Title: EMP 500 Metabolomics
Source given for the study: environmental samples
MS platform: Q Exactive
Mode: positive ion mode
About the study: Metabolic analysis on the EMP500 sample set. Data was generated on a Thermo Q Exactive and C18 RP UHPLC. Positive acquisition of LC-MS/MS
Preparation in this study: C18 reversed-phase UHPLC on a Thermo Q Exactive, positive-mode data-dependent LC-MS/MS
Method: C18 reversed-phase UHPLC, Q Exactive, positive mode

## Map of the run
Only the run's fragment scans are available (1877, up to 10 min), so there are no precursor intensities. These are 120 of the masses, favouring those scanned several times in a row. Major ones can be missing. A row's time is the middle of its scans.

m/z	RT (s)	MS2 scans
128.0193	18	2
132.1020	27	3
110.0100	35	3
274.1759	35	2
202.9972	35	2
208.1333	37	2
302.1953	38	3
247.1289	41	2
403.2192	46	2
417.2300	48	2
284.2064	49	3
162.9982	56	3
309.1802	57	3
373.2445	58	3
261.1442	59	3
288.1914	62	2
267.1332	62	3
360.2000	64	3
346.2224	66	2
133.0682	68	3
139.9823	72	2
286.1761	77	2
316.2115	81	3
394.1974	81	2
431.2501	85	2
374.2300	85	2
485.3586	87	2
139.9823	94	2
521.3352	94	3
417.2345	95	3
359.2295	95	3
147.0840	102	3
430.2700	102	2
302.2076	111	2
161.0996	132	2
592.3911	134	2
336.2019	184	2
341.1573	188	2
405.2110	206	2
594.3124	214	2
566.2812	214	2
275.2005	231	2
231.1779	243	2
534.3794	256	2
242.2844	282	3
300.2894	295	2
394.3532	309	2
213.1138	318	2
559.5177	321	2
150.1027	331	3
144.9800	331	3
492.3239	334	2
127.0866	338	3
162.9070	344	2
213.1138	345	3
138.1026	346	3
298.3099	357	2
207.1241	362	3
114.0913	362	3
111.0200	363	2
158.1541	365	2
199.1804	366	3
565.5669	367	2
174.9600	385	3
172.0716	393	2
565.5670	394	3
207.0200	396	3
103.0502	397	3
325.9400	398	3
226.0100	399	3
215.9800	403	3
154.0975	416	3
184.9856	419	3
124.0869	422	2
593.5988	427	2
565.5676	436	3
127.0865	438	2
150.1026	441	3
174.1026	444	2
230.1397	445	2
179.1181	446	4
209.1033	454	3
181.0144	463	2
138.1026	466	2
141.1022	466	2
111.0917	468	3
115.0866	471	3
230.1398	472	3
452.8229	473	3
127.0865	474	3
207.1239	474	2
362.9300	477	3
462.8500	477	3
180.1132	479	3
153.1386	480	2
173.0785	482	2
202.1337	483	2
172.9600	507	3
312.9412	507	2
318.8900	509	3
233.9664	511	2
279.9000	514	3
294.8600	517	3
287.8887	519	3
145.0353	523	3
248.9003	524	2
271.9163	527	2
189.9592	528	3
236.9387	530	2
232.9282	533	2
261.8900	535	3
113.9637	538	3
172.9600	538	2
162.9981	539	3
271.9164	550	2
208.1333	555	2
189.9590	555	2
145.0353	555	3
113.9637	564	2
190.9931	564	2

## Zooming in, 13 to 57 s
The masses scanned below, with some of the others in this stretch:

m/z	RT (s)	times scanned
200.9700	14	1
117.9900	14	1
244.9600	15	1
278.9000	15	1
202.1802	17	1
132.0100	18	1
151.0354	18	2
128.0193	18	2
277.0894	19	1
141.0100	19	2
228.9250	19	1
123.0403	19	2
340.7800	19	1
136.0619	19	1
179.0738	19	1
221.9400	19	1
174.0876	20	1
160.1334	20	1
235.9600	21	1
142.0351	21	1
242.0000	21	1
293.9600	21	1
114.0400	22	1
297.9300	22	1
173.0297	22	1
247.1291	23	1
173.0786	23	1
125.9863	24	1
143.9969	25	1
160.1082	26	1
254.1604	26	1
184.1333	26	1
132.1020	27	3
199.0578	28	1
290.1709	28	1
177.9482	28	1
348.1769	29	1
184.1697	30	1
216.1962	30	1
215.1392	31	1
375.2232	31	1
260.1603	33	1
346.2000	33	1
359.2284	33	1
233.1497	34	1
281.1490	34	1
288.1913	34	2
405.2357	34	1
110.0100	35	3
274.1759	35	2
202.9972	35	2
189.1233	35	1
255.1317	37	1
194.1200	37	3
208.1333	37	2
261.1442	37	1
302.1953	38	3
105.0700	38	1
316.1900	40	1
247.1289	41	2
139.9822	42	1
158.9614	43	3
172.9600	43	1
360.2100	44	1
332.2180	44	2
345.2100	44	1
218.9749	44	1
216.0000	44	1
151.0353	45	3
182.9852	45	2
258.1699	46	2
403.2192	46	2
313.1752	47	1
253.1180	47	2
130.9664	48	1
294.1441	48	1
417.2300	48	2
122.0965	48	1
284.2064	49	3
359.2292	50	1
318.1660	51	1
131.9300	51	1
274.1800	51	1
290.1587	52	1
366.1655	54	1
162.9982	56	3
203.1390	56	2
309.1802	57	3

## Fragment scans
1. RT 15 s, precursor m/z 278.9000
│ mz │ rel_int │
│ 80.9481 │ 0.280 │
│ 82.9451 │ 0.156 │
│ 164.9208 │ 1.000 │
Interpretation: Likely inorganic or metal-containing ion.

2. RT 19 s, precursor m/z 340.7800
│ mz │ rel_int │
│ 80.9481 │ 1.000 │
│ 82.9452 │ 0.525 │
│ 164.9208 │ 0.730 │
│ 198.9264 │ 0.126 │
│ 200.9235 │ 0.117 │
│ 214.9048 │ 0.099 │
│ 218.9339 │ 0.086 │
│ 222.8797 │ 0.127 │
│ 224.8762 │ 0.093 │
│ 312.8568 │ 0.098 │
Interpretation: Likely inorganic or metal-containing ion.

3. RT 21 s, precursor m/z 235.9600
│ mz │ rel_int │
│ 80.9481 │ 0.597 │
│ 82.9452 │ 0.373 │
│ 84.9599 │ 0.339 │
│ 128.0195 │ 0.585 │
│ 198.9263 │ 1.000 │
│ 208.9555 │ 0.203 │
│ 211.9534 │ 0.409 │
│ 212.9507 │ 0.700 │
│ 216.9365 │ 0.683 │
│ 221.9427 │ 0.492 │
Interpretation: Likely inorganic or metal-containing ion.

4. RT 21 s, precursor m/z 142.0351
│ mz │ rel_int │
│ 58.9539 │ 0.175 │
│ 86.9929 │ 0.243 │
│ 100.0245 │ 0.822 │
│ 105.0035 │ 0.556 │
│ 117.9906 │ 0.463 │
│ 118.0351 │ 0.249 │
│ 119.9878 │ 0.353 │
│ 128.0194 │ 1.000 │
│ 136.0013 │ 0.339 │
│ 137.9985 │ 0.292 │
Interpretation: Likely magnesium adduct ion: MgC4H8NO3+.

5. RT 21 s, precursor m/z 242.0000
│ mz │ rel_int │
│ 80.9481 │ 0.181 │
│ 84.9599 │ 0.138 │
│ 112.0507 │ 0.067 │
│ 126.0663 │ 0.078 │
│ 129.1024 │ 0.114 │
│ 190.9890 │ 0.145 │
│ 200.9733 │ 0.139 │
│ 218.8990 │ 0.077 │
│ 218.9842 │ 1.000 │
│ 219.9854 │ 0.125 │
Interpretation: Likely inorganic or metal-containing ion.

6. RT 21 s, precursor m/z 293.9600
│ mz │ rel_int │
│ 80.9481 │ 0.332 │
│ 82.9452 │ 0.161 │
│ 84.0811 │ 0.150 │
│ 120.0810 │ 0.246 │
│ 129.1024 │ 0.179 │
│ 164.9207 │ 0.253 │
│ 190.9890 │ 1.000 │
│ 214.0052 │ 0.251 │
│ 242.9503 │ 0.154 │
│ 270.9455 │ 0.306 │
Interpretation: Likely inorganic or metal-containing ion.

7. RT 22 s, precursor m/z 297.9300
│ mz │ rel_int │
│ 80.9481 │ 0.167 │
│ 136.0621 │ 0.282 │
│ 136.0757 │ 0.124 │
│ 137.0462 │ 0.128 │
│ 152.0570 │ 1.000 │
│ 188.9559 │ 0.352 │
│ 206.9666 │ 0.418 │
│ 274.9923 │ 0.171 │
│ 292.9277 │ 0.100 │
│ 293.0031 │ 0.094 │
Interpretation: Likely inorganic or metal-containing ion. This scan alone may not settle the call.

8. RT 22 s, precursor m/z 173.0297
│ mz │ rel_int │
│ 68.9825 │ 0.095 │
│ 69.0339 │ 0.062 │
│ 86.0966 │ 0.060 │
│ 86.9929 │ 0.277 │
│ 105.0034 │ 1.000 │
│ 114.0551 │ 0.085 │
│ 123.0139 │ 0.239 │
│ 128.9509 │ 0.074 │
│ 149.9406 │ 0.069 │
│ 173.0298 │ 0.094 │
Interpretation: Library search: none. Formula: undetermined.

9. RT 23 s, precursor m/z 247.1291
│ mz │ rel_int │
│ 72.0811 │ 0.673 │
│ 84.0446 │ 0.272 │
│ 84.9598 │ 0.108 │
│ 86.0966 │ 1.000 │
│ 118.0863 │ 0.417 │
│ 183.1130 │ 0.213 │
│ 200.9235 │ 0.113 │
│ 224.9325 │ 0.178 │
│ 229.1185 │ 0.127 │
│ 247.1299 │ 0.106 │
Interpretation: Likely formula C10H18N2O5 ([M+H]+, ion C10H19N2O5+). Likely class: Carboxylic acids and derivatives.
Possible structures for C10H18N2O5 [M+H]+ (probability): 0.13 Ile-Asp, CCC(C)C(N)C(=O)NC(CC(=O)O)C(=O)O; 0.11 Leu-Asp, CC(C)CC(N)C(=O)NC(CC(=O)O)C(=O)O; 0.07 Asp-Ile, CCC(C)C(NC(=O)C(N)CC(=O)O)C(=O)O; 0.69 none of these
Assigned peaks: 247.1299 C10H19N2O5+ precursor; 229.1185 C10H17N2O4+ (loss of H2O); 183.1130 C9H15N2O2+ (loss of CH2O2 + H2O); 118.0863 C5H12NO2+ (loss of C5H7NO3); 86.0966 C5H12N+ (loss of C5H7NO5); 84.0446 C4H6NO+ (loss of C6H13NO4); 72.0811 C4H10N+ (loss of C6H9NO5)

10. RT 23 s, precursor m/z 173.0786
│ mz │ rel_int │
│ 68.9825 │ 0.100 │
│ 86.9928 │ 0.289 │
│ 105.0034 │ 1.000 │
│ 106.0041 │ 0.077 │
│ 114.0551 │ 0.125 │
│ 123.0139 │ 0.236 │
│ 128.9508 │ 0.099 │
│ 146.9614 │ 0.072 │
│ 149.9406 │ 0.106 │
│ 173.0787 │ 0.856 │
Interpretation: Tentative composition C6H14NaO4+. This scan alone may not settle the call. Much of the strong signal is not assigned to this ion.

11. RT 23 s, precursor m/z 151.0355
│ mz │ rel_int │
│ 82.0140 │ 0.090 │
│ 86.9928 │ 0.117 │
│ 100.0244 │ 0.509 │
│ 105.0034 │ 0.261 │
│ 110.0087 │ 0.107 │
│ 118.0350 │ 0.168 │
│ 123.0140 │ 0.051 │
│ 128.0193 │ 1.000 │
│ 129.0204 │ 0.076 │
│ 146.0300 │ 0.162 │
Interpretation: Likely magnesium adduct ion: MgC5H7N2O2+.

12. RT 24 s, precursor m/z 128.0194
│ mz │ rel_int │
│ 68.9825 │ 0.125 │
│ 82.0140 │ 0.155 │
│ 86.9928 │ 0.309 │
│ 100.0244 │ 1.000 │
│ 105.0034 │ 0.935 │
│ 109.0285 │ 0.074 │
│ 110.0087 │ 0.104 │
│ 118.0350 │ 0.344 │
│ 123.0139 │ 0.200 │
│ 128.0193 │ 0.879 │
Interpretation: Likely magnesium adduct ion: MgC3H6NO3+.

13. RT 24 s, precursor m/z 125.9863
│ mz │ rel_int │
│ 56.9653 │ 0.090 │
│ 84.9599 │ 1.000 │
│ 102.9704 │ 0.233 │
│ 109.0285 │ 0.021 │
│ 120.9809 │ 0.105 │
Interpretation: Likely calcium adduct ion: CaC3H4NO2+.

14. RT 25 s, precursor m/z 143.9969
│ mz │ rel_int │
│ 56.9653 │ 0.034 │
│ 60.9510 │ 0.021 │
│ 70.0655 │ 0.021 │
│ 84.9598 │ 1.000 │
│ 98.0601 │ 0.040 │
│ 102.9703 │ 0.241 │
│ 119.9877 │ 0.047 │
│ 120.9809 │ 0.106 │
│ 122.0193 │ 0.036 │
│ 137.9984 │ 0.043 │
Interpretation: Likely inorganic or metal-containing ion.

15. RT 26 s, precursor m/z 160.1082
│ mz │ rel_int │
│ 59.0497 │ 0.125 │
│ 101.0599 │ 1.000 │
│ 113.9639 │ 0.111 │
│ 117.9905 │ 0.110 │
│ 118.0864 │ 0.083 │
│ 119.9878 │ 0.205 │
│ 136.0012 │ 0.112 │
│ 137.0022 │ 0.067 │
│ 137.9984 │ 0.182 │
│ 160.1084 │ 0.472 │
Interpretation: Tentatively Guanidinobutyric acid methyl ester, COC(=O)CCCNC(=N)N or a related isomer (C6H13N3O2, [M+H]+). Likely class: Carboxylic acids and derivatives.
Possible structures for C6H13N3O2 [M+H]+ (probability): 0.32 Guanidinobutyric acid methyl ester, COC(=O)CCCNC(=N)N; 0.68 none of these
Assigned peaks: 160.1084 C6H14N3O2+ precursor; 118.0864 C5H12NO2+ (loss of CH2N2); 101.0599 C5H9O2+ (loss of CH5N3); 59.0497 C3H7O+ (loss of C3H7N3O)

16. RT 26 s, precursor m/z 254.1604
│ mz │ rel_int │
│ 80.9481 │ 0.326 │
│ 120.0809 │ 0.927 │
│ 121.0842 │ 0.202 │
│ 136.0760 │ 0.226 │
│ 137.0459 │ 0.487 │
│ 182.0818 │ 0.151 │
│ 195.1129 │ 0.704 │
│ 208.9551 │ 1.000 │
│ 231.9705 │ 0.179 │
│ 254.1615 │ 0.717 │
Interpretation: Tentative composition C11H20N5O2+. This scan alone may not settle the call.
Possible structures for C11H19N5O2 [M+H]+ (probability): 0.24 Verpacamide A, NC(N)=NCCCC1NC(=O)C2CCCN2C1=O; 0.76 none of these
Assigned peaks: 254.1615 C11H20N5O2+ precursor; 195.1129 C10H15N2O2+ (loss of CH5N3); 137.0459 C5H5N4O+ (loss of C6H15NO); 136.0760 C8H10NO+ (loss of C3H10N4O); 120.0809 C8H10N+ (loss of C3H10N4O2)

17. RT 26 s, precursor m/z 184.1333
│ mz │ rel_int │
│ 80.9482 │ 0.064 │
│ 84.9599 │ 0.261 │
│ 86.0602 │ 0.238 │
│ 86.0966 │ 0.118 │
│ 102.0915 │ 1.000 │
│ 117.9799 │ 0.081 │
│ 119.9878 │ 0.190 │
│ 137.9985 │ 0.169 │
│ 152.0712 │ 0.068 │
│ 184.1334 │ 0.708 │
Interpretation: Likely formula C10H17NO2 ([M+H]+, ion C10H18NO2+).
Assigned peaks: 184.1334 C10H18NO2+ precursor; 102.0915 C5H12NO+ (loss of C5H6O); 86.0966 C5H12N+ (loss of C5H6O2); 86.0602 C4H8NO+ (loss of C6H10O)

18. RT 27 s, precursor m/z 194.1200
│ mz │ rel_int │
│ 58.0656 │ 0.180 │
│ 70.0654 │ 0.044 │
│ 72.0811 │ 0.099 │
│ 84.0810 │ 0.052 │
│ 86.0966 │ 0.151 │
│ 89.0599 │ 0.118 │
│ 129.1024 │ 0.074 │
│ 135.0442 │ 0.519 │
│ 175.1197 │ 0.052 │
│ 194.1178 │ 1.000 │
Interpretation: Likely formula C11H15NO2 ([M+H]+, ion C11H16NO2+).
Assigned peaks: 194.1178 C11H16NO2+ precursor; 135.0442 C8H7O2+ (loss of C3H9N); 86.0966 C5H12N+ (loss of C6H4O2); 84.0810 C5H10N+ (loss of C6H6O2); 72.0811 C4H10N+ (loss of C7H6O2); 70.0654 C4H8N+ (loss of C7H8O2); 58.0656 C3H8N+ (loss of C8H8O2)

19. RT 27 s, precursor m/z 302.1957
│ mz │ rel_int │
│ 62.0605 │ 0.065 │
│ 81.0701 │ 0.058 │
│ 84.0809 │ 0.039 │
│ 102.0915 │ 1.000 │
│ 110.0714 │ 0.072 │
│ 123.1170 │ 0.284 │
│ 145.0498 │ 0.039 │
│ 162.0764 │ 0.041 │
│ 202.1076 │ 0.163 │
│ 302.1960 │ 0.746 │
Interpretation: Tentatively CC1(C)CC(OC(=O)CCC(=O)O)CC(C)(C)N1CCO (C15H27NO5, [M+H]+).
Possible structures for C15H27NO5 [M+H]+ (probability): 0.63 CC1(C)CC(OC(=O)CCC(=O)O)CC(C)(C)N1CCO; 0.05 CC1(C)CC(O)CC(C)(C)N1CCOC(=O)CCC(=O)O; 0.04 CCON1C(C)(C)CC(OC(=O)CCC(=O)O)CC1(C)C; 0.03 CC(O)N1C(C)(C)CC(OC(=O)CCC(=O)O)CC1(C)C; 0.25 none of these
Assigned peaks: 302.1960 C15H28NO5+ precursor; 202.1076 C9H16NO4+ (loss of C6H12O); 162.0764 C6H12NO4+ (loss of C9H16O); 123.1170 C9H15+ (loss of C6H13NO5); 102.0915 C5H12NO+; 81.0701 C6H9+; 62.0605 C2H8NO+

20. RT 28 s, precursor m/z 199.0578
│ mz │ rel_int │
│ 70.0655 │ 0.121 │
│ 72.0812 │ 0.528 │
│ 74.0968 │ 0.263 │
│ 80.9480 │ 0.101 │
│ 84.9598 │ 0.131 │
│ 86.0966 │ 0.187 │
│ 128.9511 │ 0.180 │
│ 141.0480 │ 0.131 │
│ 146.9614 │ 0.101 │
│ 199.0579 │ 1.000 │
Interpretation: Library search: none. Formula: undetermined.

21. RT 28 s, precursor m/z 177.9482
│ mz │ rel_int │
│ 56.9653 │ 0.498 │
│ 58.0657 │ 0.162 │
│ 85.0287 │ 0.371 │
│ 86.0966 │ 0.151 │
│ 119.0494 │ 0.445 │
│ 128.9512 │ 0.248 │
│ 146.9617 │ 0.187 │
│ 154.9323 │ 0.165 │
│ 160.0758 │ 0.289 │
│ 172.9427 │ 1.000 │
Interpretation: Likely inorganic or metal-containing ion. This scan alone may not settle the call.

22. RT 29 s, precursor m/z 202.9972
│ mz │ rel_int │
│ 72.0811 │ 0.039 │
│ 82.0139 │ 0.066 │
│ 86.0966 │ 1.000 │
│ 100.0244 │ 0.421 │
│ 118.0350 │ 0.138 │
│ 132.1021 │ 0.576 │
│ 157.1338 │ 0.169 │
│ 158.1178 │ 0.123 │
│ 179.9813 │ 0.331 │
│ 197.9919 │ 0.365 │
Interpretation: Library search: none. Formula: undetermined.

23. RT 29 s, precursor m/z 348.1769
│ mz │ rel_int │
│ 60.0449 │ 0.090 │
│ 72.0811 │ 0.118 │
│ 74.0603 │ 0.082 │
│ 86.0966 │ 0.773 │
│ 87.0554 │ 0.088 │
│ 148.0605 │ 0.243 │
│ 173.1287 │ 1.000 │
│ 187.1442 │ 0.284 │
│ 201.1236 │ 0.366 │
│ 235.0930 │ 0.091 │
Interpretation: Likely formula C14H25N3O7 ([M+H]+, ion C14H26N3O7+). Likely class: Polypeptides.
Possible structures for C14H25N3O7 [M+H]+ (probability): 0.17 Leu-Ser-Glu, CC(C)CC(N)C(=O)NC(CO)C(=O)NC(CCC(=O)O)C(=O)O; 0.83 none of these
Assigned peaks: 235.0930 C8H15N2O6+ (loss of C6H11NO); 201.1236 C9H17N2O3+ (loss of C5H9NO4); 187.1442 C9H19N2O2+ (loss of C5H7NO5); 173.1287 C8H17N2O2+ (loss of C6H9NO5); 148.0605 C5H10NO4+; 87.0554 C3H7N2O+; 86.0966 C5H12N+; 74.0603 C3H8NO+; 72.0811 C4H10N+; 60.0449 C2H6NO+

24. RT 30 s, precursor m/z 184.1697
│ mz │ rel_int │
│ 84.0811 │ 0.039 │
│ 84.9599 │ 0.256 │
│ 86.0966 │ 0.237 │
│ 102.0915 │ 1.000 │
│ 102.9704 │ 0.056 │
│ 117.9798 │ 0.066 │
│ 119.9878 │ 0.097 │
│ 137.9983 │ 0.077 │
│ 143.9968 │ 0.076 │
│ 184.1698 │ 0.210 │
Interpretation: Likely formula C11H21NO ([M+H]+, ion C11H22NO+).
Assigned peaks: 184.1698 C11H22NO+ precursor; 102.0915 C5H12NO+ (loss of C6H10); 86.0966 C5H12N+ (loss of C6H10O)

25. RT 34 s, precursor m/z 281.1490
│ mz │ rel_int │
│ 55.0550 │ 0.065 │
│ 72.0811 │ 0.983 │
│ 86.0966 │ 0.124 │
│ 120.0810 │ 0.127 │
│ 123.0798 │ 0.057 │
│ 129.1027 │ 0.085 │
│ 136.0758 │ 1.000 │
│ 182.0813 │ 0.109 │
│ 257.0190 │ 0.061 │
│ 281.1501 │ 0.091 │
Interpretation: Tentatively Val-Tyr, CC(C)C(N)C(=O)NC(Cc1ccc(O)cc1)C(=O)O or a related isomer (C14H20N2O4, [M+H]+). Likely class: Carboxylic acids and derivatives.
Possible structures for C14H20N2O4 [M+H]+ (probability): 0.22 Val-Tyr, CC(C)C(N)C(=O)NC(Cc1ccc(O)cc1)C(=O)O; 0.05 Tyrosyl-Valine, CC(C)C(NC(=O)C(N)Cc1ccc(O)cc1)C(=O)O; 0.73 none of these
Assigned peaks: 281.1501 C14H21N2O4+ precursor; 182.0813 C9H12NO3+ (loss of C5H9NO); 136.0758 C8H10NO+ (loss of C6H11NO3); 129.1027 C6H13N2O+ (loss of C8H8O3); 123.0798 C8H11O+ (loss of C6H10N2O3); 120.0810 C8H10N+ (loss of C6H11NO4); 86.0966 C5H12N+ (loss of C9H9NO4); 72.0811 C4H10N+; 55.0550 C4H7+

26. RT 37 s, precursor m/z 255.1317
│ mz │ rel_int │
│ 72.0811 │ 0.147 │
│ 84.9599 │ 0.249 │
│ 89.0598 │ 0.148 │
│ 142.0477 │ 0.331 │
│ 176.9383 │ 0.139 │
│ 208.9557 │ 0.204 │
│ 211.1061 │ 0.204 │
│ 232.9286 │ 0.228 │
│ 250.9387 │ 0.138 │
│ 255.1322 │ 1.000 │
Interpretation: Tentative composition C10H20N2NaO4+. This scan alone may not settle the call.

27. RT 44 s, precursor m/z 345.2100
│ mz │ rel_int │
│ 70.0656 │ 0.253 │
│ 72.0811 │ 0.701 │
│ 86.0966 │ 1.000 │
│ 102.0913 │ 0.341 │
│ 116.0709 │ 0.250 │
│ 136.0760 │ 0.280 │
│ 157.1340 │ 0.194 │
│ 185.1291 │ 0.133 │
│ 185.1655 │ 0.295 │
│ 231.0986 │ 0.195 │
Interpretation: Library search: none. Formula: undetermined. Small ions: 157.1340 C8H17N2O+, 136.0760 C8H10NO+, 116.0709 C5H10NO2+, 86.0966 C5H12N+, 72.0811 C4H10N+, 70.0656 C4H8N+. Commonly read as 136.0760 (tyrosine immonium), 86.0966 (leucine or isoleucine immonium), 70.0656 (proline immonium), though other structures fit.

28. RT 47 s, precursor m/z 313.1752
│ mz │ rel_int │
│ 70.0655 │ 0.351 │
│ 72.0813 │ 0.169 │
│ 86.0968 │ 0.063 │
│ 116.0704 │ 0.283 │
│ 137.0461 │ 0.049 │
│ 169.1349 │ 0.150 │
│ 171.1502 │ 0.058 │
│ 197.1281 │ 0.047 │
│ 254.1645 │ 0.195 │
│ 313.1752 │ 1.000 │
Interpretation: Tentative composition C15H25N2O5+. Likely class: Carboxylic acids and derivatives.
Possible structures for C15H24N2O5 [M+H]+ (probability): 0.16 CC(C)(C)OC(=O)N1CCCC1C(=O)N1CCCC1C(=O)O; 0.04 CC(C)C(=O)C(=O)NC(C(=O)N1CCCC1C(=O)O)C(C)C (in silico); 0.80 none of these
Assigned peaks: 313.1752 C15H25N2O5+ precursor; 197.1281 C10H17N2O2+ (loss of C5H8O3); 171.1502 C9H19N2O+ (loss of C6H6O4); 116.0704 C5H10NO2+ (loss of C10H15NO3); 86.0968 C5H12N+; 72.0813 C4H10N+; 70.0655 C4H8N+

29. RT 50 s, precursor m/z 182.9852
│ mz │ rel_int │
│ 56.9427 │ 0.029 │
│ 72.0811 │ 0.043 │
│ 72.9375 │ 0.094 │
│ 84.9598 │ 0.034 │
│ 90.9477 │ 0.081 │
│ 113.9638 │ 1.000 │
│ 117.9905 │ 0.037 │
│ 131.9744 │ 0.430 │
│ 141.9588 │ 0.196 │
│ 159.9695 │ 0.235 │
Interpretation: Likely inorganic or metal-containing ion.

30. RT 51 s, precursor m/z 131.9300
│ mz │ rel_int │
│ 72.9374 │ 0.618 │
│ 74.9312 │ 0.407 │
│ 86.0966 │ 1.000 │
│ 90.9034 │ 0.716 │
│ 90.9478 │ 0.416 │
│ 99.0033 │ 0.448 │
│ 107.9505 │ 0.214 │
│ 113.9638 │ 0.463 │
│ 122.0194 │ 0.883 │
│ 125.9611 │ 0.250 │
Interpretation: Likely iron adduct ion: FeC2H3NCl+.

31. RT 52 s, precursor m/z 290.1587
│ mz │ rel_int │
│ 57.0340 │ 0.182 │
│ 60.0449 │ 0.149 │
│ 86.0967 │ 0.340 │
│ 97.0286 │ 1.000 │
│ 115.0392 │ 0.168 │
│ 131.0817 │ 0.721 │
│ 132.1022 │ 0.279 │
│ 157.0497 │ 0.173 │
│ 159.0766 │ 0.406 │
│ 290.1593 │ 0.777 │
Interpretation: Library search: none. Formula: undetermined. Small ions: 132.1022 C6H14NO2+, 131.0817 C5H11N2O2+, 115.0392 C5H7O3+, 86.0967 C5H12N+, 60.0449 C2H6NO+, 57.0340 C3H5O+. Commonly read as 86.0967 (leucine or isoleucine immonium), though other structures fit.

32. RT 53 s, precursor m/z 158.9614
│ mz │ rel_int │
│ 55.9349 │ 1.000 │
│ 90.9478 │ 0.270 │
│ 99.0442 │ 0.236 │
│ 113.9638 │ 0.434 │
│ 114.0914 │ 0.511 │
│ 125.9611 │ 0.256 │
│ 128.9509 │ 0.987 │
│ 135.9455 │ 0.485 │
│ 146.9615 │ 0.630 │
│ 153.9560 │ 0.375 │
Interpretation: Likely salt cluster ion.

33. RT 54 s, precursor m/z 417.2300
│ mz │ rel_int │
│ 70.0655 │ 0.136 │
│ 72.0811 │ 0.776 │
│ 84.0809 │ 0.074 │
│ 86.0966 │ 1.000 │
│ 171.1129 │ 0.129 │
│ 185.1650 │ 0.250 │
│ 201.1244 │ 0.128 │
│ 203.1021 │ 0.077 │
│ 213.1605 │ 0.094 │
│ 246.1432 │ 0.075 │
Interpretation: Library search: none. Formula: undetermined. Small ions: 86.0966 C5H12N+, 84.0809 C5H10N+, 72.0811 C4H10N+, 70.0655 C4H8N+. Commonly read as 86.0966 (leucine or isoleucine immonium), though other structures fit.

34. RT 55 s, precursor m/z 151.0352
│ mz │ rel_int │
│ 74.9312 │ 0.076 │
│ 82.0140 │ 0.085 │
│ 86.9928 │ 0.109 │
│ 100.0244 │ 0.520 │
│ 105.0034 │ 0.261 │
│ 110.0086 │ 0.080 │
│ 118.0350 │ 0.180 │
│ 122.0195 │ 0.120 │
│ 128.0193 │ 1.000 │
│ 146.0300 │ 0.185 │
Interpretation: Likely magnesium adduct ion: MgC5H7N2O2+.

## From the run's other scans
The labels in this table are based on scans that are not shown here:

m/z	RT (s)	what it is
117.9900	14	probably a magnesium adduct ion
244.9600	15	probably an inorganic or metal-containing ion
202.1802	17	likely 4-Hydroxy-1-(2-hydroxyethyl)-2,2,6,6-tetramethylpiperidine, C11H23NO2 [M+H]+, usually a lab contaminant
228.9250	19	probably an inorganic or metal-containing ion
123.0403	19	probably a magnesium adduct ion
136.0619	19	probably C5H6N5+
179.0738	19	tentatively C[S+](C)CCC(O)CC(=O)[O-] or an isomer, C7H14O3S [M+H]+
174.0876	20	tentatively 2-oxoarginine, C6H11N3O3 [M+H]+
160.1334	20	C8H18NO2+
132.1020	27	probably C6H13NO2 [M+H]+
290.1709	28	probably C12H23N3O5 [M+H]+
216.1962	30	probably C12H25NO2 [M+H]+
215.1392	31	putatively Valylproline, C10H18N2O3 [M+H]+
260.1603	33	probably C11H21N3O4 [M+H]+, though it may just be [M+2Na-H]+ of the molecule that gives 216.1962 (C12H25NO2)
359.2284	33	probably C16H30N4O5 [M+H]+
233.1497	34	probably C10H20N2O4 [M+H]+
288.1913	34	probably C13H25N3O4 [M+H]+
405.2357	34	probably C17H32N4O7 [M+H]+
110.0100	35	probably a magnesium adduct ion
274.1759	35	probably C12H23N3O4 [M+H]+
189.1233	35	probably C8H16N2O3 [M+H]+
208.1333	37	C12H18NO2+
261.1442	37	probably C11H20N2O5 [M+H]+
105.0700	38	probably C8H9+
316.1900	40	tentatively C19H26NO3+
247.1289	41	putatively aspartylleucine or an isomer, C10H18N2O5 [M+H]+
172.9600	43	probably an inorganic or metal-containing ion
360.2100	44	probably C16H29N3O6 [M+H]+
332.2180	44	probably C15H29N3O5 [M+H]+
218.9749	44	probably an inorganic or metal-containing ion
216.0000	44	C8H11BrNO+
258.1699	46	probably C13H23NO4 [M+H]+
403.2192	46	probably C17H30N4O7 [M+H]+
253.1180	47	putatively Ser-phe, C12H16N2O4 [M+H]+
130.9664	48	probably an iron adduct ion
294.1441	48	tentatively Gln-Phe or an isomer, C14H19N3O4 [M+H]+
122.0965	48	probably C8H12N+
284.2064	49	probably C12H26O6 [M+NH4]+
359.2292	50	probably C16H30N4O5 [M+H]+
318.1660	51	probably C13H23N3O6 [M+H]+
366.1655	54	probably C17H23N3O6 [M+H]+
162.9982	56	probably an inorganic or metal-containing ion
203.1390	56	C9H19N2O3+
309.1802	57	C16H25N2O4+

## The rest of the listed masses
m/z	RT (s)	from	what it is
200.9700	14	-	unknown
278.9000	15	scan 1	probably an inorganic or metal-containing ion
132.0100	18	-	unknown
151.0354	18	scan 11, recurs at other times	probably a magnesium adduct ion (perhaps background, or a peak's tail)
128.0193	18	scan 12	probably a magnesium adduct ion
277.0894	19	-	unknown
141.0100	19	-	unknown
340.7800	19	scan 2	probably an inorganic or metal-containing ion
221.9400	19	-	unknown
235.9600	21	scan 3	probably an inorganic or metal-containing ion
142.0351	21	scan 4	probably a magnesium adduct ion
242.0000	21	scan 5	probably an inorganic or metal-containing ion
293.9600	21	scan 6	probably an inorganic or metal-containing ion
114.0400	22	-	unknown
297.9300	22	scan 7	probably an inorganic or metal-containing ion
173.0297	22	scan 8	unknown
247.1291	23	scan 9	probably C10H18N2O5 [M+H]+
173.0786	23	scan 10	tentatively C6H14NaO4+ (the spectrum may be mixed)
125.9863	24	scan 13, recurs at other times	probably a calcium adduct ion (perhaps background, or a peak's tail)
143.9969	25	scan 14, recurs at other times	probably an inorganic or metal-containing ion (perhaps background, or a peak's tail)
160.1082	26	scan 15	tentatively Guanidinobutyric acid methyl ester or an isomer, C6H13N3O2 [M+H]+
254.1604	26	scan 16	tentatively C11H20N5O2+
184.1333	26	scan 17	probably C10H17NO2 [M+H]+
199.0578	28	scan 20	unknown
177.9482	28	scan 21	probably an inorganic or metal-containing ion
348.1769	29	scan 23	probably C14H25N3O7 [M+H]+
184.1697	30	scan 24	probably C11H21NO [M+H]+
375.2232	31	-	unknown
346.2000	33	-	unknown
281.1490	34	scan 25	tentatively Val-Tyr or an isomer, C14H20N2O4 [M+H]+
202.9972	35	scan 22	unknown
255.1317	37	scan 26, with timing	probably [M+Na]+ of the molecule that gives 233.1497 (C10H20N2O4)
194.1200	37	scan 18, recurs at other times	probably C11H15NO2 [M+H]+ (perhaps background, or a peak's tail)
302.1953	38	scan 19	tentatively CC1(C)CC(OC(=O)CCC(=O)O)CC(C)(C)N1CCO, C15H27NO5 [M+H]+, usually a lab contaminant
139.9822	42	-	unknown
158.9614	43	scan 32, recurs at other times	probably a salt cluster ion (perhaps background, or a peak's tail)
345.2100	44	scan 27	unknown
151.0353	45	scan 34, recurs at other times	probably a magnesium adduct ion (perhaps background, or a peak's tail)
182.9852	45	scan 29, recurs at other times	probably an inorganic or metal-containing ion (perhaps background, or a peak's tail)
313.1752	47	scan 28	tentatively C15H25N2O5+
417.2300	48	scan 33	unknown
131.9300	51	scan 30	probably an iron adduct ion
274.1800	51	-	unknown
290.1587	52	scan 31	unknown

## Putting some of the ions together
- At 34 s, 2 masses probably come from one molecule, C10H20N2O4: 233.1497 [M+H]+ and 255.1317 [M+Na]+.